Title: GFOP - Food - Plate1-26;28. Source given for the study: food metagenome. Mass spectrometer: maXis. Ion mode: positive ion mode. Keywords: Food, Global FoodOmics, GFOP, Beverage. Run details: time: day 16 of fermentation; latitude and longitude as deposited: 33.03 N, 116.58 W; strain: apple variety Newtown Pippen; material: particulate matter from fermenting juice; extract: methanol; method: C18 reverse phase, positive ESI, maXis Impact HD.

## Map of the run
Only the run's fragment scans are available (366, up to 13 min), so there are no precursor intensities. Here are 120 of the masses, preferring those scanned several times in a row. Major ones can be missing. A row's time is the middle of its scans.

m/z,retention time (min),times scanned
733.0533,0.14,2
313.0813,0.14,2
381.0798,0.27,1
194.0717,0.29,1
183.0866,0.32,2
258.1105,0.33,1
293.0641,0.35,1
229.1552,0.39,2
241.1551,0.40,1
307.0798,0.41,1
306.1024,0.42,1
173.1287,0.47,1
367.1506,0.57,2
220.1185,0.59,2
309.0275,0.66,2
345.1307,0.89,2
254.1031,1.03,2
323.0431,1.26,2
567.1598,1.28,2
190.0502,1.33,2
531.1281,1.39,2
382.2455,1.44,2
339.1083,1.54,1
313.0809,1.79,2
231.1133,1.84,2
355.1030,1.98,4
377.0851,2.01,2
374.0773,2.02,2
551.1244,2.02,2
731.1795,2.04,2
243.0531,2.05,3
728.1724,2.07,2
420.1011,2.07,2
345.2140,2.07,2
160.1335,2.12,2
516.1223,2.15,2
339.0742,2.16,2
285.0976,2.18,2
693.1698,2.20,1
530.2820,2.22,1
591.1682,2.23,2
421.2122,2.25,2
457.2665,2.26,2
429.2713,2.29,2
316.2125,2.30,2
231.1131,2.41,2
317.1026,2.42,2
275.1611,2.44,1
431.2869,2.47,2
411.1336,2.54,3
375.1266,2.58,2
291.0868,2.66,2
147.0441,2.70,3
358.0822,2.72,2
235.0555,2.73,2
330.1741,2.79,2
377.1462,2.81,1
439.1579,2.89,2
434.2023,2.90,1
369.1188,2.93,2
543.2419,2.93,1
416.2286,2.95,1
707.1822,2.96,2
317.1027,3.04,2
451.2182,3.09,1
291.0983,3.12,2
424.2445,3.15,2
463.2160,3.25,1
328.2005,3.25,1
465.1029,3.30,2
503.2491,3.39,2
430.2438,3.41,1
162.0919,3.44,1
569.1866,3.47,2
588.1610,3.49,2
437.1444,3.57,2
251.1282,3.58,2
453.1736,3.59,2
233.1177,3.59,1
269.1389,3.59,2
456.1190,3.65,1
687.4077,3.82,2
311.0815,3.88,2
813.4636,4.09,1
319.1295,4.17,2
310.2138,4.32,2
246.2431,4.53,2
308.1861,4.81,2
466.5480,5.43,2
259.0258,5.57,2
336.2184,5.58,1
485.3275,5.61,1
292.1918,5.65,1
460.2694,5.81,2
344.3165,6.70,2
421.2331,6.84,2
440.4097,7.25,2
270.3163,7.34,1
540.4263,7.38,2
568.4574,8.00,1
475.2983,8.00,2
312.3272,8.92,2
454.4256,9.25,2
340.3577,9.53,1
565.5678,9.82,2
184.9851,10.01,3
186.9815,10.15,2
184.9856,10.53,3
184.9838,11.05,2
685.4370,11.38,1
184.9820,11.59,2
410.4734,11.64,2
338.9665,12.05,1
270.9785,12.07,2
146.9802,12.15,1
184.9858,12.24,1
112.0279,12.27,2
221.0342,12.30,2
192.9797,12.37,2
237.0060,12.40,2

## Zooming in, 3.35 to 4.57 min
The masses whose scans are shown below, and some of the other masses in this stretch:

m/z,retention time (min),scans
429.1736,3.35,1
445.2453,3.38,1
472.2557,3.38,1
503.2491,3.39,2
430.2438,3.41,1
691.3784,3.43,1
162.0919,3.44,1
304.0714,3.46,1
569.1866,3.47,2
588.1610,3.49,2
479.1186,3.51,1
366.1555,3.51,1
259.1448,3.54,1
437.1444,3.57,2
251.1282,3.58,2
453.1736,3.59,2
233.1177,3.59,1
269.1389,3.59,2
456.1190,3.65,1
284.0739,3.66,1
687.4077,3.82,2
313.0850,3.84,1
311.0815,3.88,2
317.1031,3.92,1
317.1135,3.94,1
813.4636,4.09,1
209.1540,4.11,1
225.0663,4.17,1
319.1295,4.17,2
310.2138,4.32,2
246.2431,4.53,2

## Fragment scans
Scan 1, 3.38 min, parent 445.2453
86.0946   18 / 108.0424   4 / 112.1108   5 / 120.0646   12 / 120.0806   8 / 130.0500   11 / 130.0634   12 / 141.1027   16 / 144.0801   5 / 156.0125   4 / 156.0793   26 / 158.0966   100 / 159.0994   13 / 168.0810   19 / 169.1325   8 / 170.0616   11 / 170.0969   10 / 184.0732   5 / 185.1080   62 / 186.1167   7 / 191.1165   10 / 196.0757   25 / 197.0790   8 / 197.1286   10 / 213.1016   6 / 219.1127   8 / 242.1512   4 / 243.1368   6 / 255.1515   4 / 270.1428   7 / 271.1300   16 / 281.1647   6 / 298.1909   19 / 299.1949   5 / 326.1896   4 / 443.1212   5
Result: C23H33N4O5+; most likely C23H32N4O5 as [M+H]+. No structure assigned. (p = 0.79).
Assigned peaks:
120.0646: C4H10NO3+
120.0806: C8H10N+
130.0500: C5H8NO3+
141.1027: C7H13N2O+
144.0801: C10H10N+
158.0966: C11H12N+
168.0810: C12H10N+
169.1325: C9H17N2O+
170.0969: C12H12N+
185.1080: C12H13N2+
196.0757: C13H10NO+
197.1286: C10H17N2O2+
213.1016: C13H13N2O+
219.1127: C12H15N2O2+
243.1368: C16H19O2+
271.1300: C15H17N3O2+•
281.1647: C18H21N2O+
298.1909: C18H24N3O+
Structure candidates for C23H32N4O5 [M+H]+, most likely first:
CC(C)CC(NC(=O)C1Cc2c([nH]c3ccccc23)C(C)N1)C(=O)NC(C(=O)O)C(C)O (in silico) (0.11)
other (0.89)

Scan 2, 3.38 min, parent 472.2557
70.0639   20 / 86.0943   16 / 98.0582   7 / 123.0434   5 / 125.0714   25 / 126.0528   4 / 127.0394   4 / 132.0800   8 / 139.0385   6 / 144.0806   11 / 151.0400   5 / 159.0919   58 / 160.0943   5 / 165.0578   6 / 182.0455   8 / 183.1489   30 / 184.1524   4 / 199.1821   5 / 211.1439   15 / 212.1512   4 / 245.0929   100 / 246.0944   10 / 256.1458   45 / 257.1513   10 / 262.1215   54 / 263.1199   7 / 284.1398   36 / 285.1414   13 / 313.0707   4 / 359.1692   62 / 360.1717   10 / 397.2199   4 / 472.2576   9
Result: C24H34N5O5+; most likely C24H33N5O5 as [M+H]+. No structure assigned. (p = 0.99). Likely class: Polypeptides.
Assigned peaks:
123.0434: C7H7O2+
125.0714: C6H9N2O+
127.0394: C6H7O3+
132.0800: C9H10N+
139.0385: C7H7O3+
144.0806: C10H10N+
159.0919: C10H11N2+
183.1489: C10H19N2O+
211.1439: C11H19N2O2+
256.1458: C17H20O2+•
262.1215: C18H16NO+
284.1398: C16H18N3O2+
359.1692: C18H23N4O4+
472.2576: C24H34N5O5+ (precursor)
Structure candidates for C24H33N5O5 [M+H]+, most likely first:
CC(C)CC(N)C(=O)N1CCCC1C(=O)NC(Cc1c[nH]c2ccccc12)C(=O)NCC(=O)O (in silico) (0.05)
CCC(C)C(N)C(=O)N1CCCC1C(=O)NC(Cc1c[nH]c2ccccc12)C(=O)NCC(=O)O (in silico) (0.05)
other (0.90)

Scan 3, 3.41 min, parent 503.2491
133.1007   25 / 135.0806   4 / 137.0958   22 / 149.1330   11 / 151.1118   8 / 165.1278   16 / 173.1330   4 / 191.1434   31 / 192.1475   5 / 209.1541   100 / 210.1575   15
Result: [M+H]+ of C24H38O11; a weak lead is CC1=C(C=CC(C)OC2OC(COC3OCC(O)C(O)C3O)C(O)C(O)C2O)C(C)(C)CC(=O)C1 or something close to it. (p = 0.51). Likely class: Fatty Acyls.
Assigned peaks:
133.1007: C10H13+
135.0806: C9H11O+
137.0958: C9H13O+
149.1330: C11H17+
151.1118: C10H15O+
165.1278: C11H17O+
173.1330: C13H17+
191.1434: C13H19O+
209.1541: C13H21O2+
Structure candidates for C24H38O11 [M+H]+, most likely first:
CC1=C(C=CC(C)OC2OC(COC3OCC(O)C(O)C3O)C(O)C(O)C2O)C(C)(C)CC(=O)C1 (0.25)
CC1=CC(=O)CC(C)(C)C1C=CC(C)OC1OC(COC2OC(CO)C(O)C2O)C(O)C(O)C1O (0.07)
CC1=C(C=CC(C)OC2OC(CO)C(O)C(O)C2OC2OCC(O)(CO)C2O)C(C)(C)CC(=O)C1 (0.05)
3-Oxo-alpha-ionol 9-[apiosyl-(1->6)-glucoside], CC1=CC(=O)CC(C)(C)C1C=CC(C)OC1OC(COC2OCC(O)(CO)C2O)C(O)C(O)C1O (0.03)
other (0.60)

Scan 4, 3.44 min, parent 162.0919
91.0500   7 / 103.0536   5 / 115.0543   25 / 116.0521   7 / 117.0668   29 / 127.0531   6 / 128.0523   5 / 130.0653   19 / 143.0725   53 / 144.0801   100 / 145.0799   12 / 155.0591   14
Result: [M+H]+ of C10H11NO, probably Indole-3-ethanol, OCCc1c[nH]c2ccccc12. (p = 0.77). Likely class: Indoles and derivatives.
Assigned peaks:
103.0536: C8H7+ (C2H5NO lost)
115.0543: C9H7+ (CH5NO lost)
127.0531: C10H7+ (H2O + NH3 lost)
130.0653: C9H8N+ indolylmethyl (quinolinium)
143.0725: C10H9N+•
144.0801: C10H10N+ (H2O lost)
Structure candidates for C10H11NO [M+H]+, most likely first:
Indole-3-ethanol, OCCc1c[nH]c2ccccc12 (0.77)
other (0.23)

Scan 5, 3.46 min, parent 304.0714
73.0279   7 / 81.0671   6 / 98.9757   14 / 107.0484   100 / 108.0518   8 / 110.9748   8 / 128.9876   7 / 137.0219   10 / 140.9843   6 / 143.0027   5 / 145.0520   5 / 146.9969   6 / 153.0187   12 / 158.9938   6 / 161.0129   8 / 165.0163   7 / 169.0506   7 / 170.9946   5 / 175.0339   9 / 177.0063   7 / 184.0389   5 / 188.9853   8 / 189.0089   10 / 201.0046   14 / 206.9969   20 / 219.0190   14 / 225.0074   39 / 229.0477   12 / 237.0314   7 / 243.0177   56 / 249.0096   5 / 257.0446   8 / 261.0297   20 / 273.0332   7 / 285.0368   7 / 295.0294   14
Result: Probably not a sample metabolite as such: calcium adduct ion, CaC10H18NO7+. (p = 0.62)

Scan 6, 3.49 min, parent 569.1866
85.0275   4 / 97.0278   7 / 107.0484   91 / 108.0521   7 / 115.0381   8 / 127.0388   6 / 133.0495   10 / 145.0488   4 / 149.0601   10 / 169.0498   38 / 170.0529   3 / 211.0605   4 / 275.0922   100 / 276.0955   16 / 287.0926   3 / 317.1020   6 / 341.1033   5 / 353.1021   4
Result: C26H33O14+; most likely C26H32O14 as [M+H]+. No structure assigned. (p = 1.00). Likely class: Flavonoids.
Assigned peaks:
85.0275: C4H5O2+
97.0278: C5H5O2+
107.0484: C7H7O+
115.0381: C5H7O3+
127.0388: C6H7O3+
133.0495: C5H9O4+
145.0488: C6H9O4+
149.0601: C9H9O2+
169.0498: C8H9O4+
275.0922: C15H15O5+
317.1020: C17H17O6+

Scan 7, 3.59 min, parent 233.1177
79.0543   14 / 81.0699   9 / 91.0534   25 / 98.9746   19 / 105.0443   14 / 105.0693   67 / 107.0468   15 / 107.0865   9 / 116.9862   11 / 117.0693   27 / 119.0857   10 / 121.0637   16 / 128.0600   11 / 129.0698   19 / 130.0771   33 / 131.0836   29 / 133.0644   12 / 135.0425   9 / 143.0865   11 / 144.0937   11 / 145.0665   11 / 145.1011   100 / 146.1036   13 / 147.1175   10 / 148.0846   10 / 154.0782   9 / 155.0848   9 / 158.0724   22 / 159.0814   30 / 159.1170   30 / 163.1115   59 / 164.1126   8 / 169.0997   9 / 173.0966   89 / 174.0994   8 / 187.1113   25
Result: C14H17O3+; most likely C14H16O3 as [M+H]+. No structure assigned. (p = 0.78).
Assigned peaks:
79.0543: C6H7+
81.0699: C6H9+
91.0534: C7H7+
105.0693: C8H9+
117.0693: C9H9+
119.0857: C9H11+
121.0637: C8H9O+
129.0698: C10H9+
130.0771: C10H10+•
133.0644: C9H9O+
144.0937: C11H12+•
145.1011: C11H13+ (C3H4O3 lost)
147.1175: C11H15+ (C3H2O3 lost)
155.0848: C12H11+ (C2H6O3 lost)
158.0724: C11H10O+•
159.1170: C12H15+ (C2H2O3 lost)
163.1115: C11H15O+ (C3H2O2 lost)
173.0966: C12H13O+ (C2H4O2 lost)
187.1113: C13H15O+ (CH2O2 lost)

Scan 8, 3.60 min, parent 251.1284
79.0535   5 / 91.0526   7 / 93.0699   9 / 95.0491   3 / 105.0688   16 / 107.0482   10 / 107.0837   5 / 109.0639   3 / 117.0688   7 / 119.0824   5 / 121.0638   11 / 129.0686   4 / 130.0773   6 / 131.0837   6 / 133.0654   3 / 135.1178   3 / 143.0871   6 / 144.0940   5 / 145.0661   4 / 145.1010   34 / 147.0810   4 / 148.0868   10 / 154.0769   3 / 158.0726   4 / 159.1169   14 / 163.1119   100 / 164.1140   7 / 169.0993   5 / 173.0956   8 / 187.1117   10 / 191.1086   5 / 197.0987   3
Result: C14H19O4+; most likely C14H18O4 as [M+H]+. No structure assigned. (p = 0.74).
Assigned peaks:
79.0535: C6H7+
93.0699: C7H9+
105.0688: C8H9+
107.0482: C7H7O+
117.0688: C9H9+
121.0638: C8H9O+
145.1010: C11H13+
159.1169: C12H15+ (C2H4O4 lost)
163.1119: C11H15O+ (C3H4O3 lost)
173.0956: C12H13O+ (C2H6O3 lost)
187.1117: C13H15O+ (CH2O2 + H2O lost)

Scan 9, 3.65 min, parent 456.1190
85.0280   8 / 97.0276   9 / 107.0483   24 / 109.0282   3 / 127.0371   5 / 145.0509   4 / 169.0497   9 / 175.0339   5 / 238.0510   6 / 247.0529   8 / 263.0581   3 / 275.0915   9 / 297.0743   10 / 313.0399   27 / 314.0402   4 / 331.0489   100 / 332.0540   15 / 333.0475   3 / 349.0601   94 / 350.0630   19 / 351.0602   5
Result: Fragments with one fitting formula: 85.0280 C4H5O2+. No confident formula. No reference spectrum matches.

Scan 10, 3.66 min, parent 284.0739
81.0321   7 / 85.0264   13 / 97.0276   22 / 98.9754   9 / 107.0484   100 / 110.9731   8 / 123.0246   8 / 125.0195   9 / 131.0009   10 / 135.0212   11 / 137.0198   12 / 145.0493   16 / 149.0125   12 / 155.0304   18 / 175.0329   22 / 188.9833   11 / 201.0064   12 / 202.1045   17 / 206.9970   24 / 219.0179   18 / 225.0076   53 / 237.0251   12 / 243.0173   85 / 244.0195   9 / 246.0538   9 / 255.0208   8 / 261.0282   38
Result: Likely metal adduct ion. (p = 0.55)

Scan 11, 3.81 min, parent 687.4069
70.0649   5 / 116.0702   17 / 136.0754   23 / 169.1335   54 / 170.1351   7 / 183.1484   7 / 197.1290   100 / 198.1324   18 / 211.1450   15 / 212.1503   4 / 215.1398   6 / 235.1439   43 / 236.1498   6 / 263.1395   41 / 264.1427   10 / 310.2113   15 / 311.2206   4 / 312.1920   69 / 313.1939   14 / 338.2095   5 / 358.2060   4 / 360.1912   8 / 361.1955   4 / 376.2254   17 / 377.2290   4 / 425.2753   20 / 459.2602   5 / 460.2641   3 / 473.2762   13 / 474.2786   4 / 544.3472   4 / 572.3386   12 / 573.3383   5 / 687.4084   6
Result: C35H55N6O8+; most likely C35H54N6O8 as [M+H]+. No structure assigned. (p = 0.87). Likely class: Polypeptides.
Assigned peaks:
70.0649: C4H8N+
116.0702: C5H10NO2+
136.0754: C8H10NO+
169.1335: C9H17N2O+
183.1484: C10H19N2O+
197.1290: C10H17N2O2+
235.1439: C13H19N2O2+
263.1395: C14H19N2O3+
310.2113: C16H28N3O3+
311.2206: C18H31O4+
312.1920: C15H26N3O4+
360.1912: C19H26N3O4+
376.2254: C25H30NO2+
425.2753: C21H37N4O5+
459.2602: C24H35N4O5+
473.2762: C25H37N4O5+
573.3383: C29H45N6O6+
687.4084: C35H55N6O8+ (precursor)
Structure candidates for C35H54N6O8 [M+H]+, most likely first:
CC(C)CC(NC(=O)C(NC(=O)C(N)Cc1ccc(O)cc1)C(C)C)C(=O)N1CCCC1C(=O)NC(C(=O)N1CCCC1C(=O)O)C(C)C (in silico) (0.08)
CCC(C)C(NC(=O)C(NC(=O)C(N)Cc1ccc(O)cc1)C(C)C)C(=O)N1CCCC1C(=O)NC(C(=O)N1CCCC1C(=O)O)C(C)C (in silico) (0.03)
other (0.89)

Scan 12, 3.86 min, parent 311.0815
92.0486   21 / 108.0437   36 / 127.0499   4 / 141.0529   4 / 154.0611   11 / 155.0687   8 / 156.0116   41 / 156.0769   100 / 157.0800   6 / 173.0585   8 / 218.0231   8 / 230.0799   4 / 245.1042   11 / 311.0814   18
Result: [M+H]+ of C12H14N4O4S, probably Sulfadimethoxine, COc1cc(NS(=O)(=O)c2ccc(N)cc2)nc(OC)n1. (p = 0.79). Likely class: Benzene and substituted derivatives.
Assigned peaks:
92.0486: C6H6N+ from *c1ccc(N)cc1
108.0437: C6H6NO+
154.0611: C6H8N3O2+ from *Nc1cc(OC)nc(OC)n1
156.0116: C6H6NO2S+ from *S(=O)(=O)c1ccc(N)cc1
156.0769: C6H10N3O2+ from *Nc1cc(OC)nc(OC)n1
218.0231: C6H8N3O4S+ from *S(=O)(=O)Nc1cc(OC)nc(OC)n1
311.0814: C12H15N4O4S+ (precursor)
Structure candidates for C12H14N4O4S [M+H]+, most likely first:
Sulfadimethoxine, COc1cc(NS(=O)(=O)c2ccc(N)cc2)nc(OC)n1 (0.79)
sulphamoprine, COc1cc(OC)nc(NS(=O)(=O)c2ccc(N)cc2)n1 (0.09)
Sulfadoxine, COc1ncnc(NS(=O)(=O)c2ccc(N)cc2)c1OC (0.05)
other (0.07)

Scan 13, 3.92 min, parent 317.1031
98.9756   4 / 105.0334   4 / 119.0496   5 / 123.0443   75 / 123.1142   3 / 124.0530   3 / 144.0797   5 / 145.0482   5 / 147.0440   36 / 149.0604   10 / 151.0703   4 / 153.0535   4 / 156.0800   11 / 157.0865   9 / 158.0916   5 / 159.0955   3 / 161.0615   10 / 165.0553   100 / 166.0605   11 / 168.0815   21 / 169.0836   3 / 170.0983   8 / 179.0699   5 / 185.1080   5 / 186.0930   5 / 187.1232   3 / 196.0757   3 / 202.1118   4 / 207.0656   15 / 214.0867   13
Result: C17H17O6+; most likely C17H16O6 as [M+H]+. No structure assigned. (p = 0.76).
Assigned peaks:
105.0334: C7H5O+
119.0496: C8H7O+
123.0443: C7H7O2+
147.0440: C9H7O2+
149.0604: C9H9O2+
165.0553: C9H9O3+
179.0699: C10H11O3+
207.0656: C11H11O4+

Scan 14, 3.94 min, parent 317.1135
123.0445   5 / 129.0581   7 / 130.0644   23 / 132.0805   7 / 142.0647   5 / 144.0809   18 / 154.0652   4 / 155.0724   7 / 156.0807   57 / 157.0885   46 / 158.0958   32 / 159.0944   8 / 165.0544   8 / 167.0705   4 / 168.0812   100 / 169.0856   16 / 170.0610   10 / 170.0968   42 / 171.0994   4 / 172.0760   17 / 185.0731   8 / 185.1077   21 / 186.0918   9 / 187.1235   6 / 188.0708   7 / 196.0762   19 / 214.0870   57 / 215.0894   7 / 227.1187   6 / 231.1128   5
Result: Probably not a sample metabolite as such: calcium adduct ion, CaC10H21N4O5+. (p = 0.52)

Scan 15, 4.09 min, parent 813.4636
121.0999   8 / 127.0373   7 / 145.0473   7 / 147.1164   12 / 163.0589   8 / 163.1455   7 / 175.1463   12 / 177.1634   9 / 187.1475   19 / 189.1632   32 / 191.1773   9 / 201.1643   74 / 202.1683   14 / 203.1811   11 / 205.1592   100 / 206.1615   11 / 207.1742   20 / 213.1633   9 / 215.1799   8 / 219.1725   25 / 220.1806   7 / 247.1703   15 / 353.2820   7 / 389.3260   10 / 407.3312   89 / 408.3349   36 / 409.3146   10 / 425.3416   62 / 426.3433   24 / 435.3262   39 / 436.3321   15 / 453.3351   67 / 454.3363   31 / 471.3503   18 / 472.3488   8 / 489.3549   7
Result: [M+H]+ of C42H68O15; a weak lead is CC1(C)CCC2(C(=O)OC3OC(COC4OC(CO)C(O)C(O)C4O)C(O)C(O)C3O)CCC3(C)C(=CCC4C5(C)CC(O)C(O)C(C)(C)C5CCC43C)C2C1O or something close to it. (p = 0.52). Likely class: Prenol lipids.
Assigned peaks:
147.1164: C11H15+
163.0589: C6H11O5+
177.1634: C13H21+
187.1475: C14H19+
189.1632: C14H21+
201.1643: C15H21+
205.1592: C14H21O+
207.1742: C14H23O+
213.1633: C16H21+
215.1799: C16H23+
353.2820: C25H37O+
389.3260: C22H45O5+
407.3312: C29H43O+
409.3146: C21H45O7+
425.3416: C29H45O2+
435.3262: C30H43O2+
453.3351: C30H45O3+
489.3549: C30H49O5+

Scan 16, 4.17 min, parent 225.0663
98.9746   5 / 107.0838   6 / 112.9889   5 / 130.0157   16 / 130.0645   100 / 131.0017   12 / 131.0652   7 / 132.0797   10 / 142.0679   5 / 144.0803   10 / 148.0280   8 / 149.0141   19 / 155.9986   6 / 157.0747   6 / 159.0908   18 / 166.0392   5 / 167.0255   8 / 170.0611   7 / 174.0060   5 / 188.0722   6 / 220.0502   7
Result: Fragments with one fitting formula: 159.0908 C10H11N2+, 130.0645 C9H8N+. Possible markers: 159.0908 (tryptophan immonium), 130.0645 (indole methylene). Candidate ion formulas, none certain: C13H9N2O2+, score 0.14. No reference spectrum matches.

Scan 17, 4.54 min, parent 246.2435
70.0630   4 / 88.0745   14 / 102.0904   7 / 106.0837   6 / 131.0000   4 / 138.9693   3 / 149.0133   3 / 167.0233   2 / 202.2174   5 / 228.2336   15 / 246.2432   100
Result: The ion is C14H32NO2+. This scan alone may not settle the call.

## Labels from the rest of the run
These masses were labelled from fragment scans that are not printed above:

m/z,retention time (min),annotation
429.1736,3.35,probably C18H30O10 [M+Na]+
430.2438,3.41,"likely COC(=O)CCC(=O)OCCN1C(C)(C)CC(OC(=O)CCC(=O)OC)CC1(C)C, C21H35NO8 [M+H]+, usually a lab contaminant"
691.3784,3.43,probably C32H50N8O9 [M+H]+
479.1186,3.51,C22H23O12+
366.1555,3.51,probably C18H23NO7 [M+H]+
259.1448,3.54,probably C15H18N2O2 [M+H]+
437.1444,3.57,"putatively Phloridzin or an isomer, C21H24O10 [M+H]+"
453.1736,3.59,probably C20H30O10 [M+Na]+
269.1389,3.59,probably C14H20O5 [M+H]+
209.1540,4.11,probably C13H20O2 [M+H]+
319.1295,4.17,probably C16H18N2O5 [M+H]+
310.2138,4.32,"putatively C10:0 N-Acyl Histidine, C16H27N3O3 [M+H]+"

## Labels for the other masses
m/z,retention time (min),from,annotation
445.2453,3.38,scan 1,probably C23H32N4O5 [M+H]+
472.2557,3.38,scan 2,probably C24H33N5O5 [M+H]+
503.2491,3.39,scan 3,"tentatively CC1=C(C=CC(C)OC2OC(COC3OCC(O)C(O)C3O)C(O)C(O)C2O)C(C)(C)CC(=O)C1 or an isomer, C24H38O11 [M+H]+"
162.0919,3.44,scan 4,"likely Indole-3-ethanol, C10H11NO [M+H]+"
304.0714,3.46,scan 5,probably a calcium adduct ion
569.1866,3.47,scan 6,probably C26H32O14 [M+H]+
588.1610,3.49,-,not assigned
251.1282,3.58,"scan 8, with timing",probably [M+H-H2O]+ of the molecule that gives 269.1389 (C14H20O5)
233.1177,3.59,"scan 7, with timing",probably [M+H-2H2O]+ of the molecule that gives 269.1389 (C14H20O5)
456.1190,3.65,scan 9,not assigned
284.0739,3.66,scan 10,probably a metal adduct ion
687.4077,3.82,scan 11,probably C35H54N6O8 [M+H]+
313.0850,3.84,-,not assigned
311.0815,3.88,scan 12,"likely Sulfadimethoxine, C12H14N4O4S [M+H]+, often an added standard"
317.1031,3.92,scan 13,probably C17H16O6 [M+H]+
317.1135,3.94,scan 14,probably a calcium adduct ion
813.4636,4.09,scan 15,"tentatively CC1(C)CCC2(C(=O)OC3OC(COC4OC(CO)C(O)C(O)C4O)C(O)C(O)C3O)CCC3(C)C(=CCC4C5(C)CC(O)C(O)C(C)(C)C5CCC43C)C2C1O or an isomer, C42H68O15 [M+H]+"
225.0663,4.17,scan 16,not assigned
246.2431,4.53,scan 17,probably C14H32NO2+

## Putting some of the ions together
- At 3.59 min, 3 masses probably come from one molecule, C14H20O5: 269.1389 [M+H]+, 251.1282 [M+H-H2O]+ and 233.1177 [M+H-2H2O]+.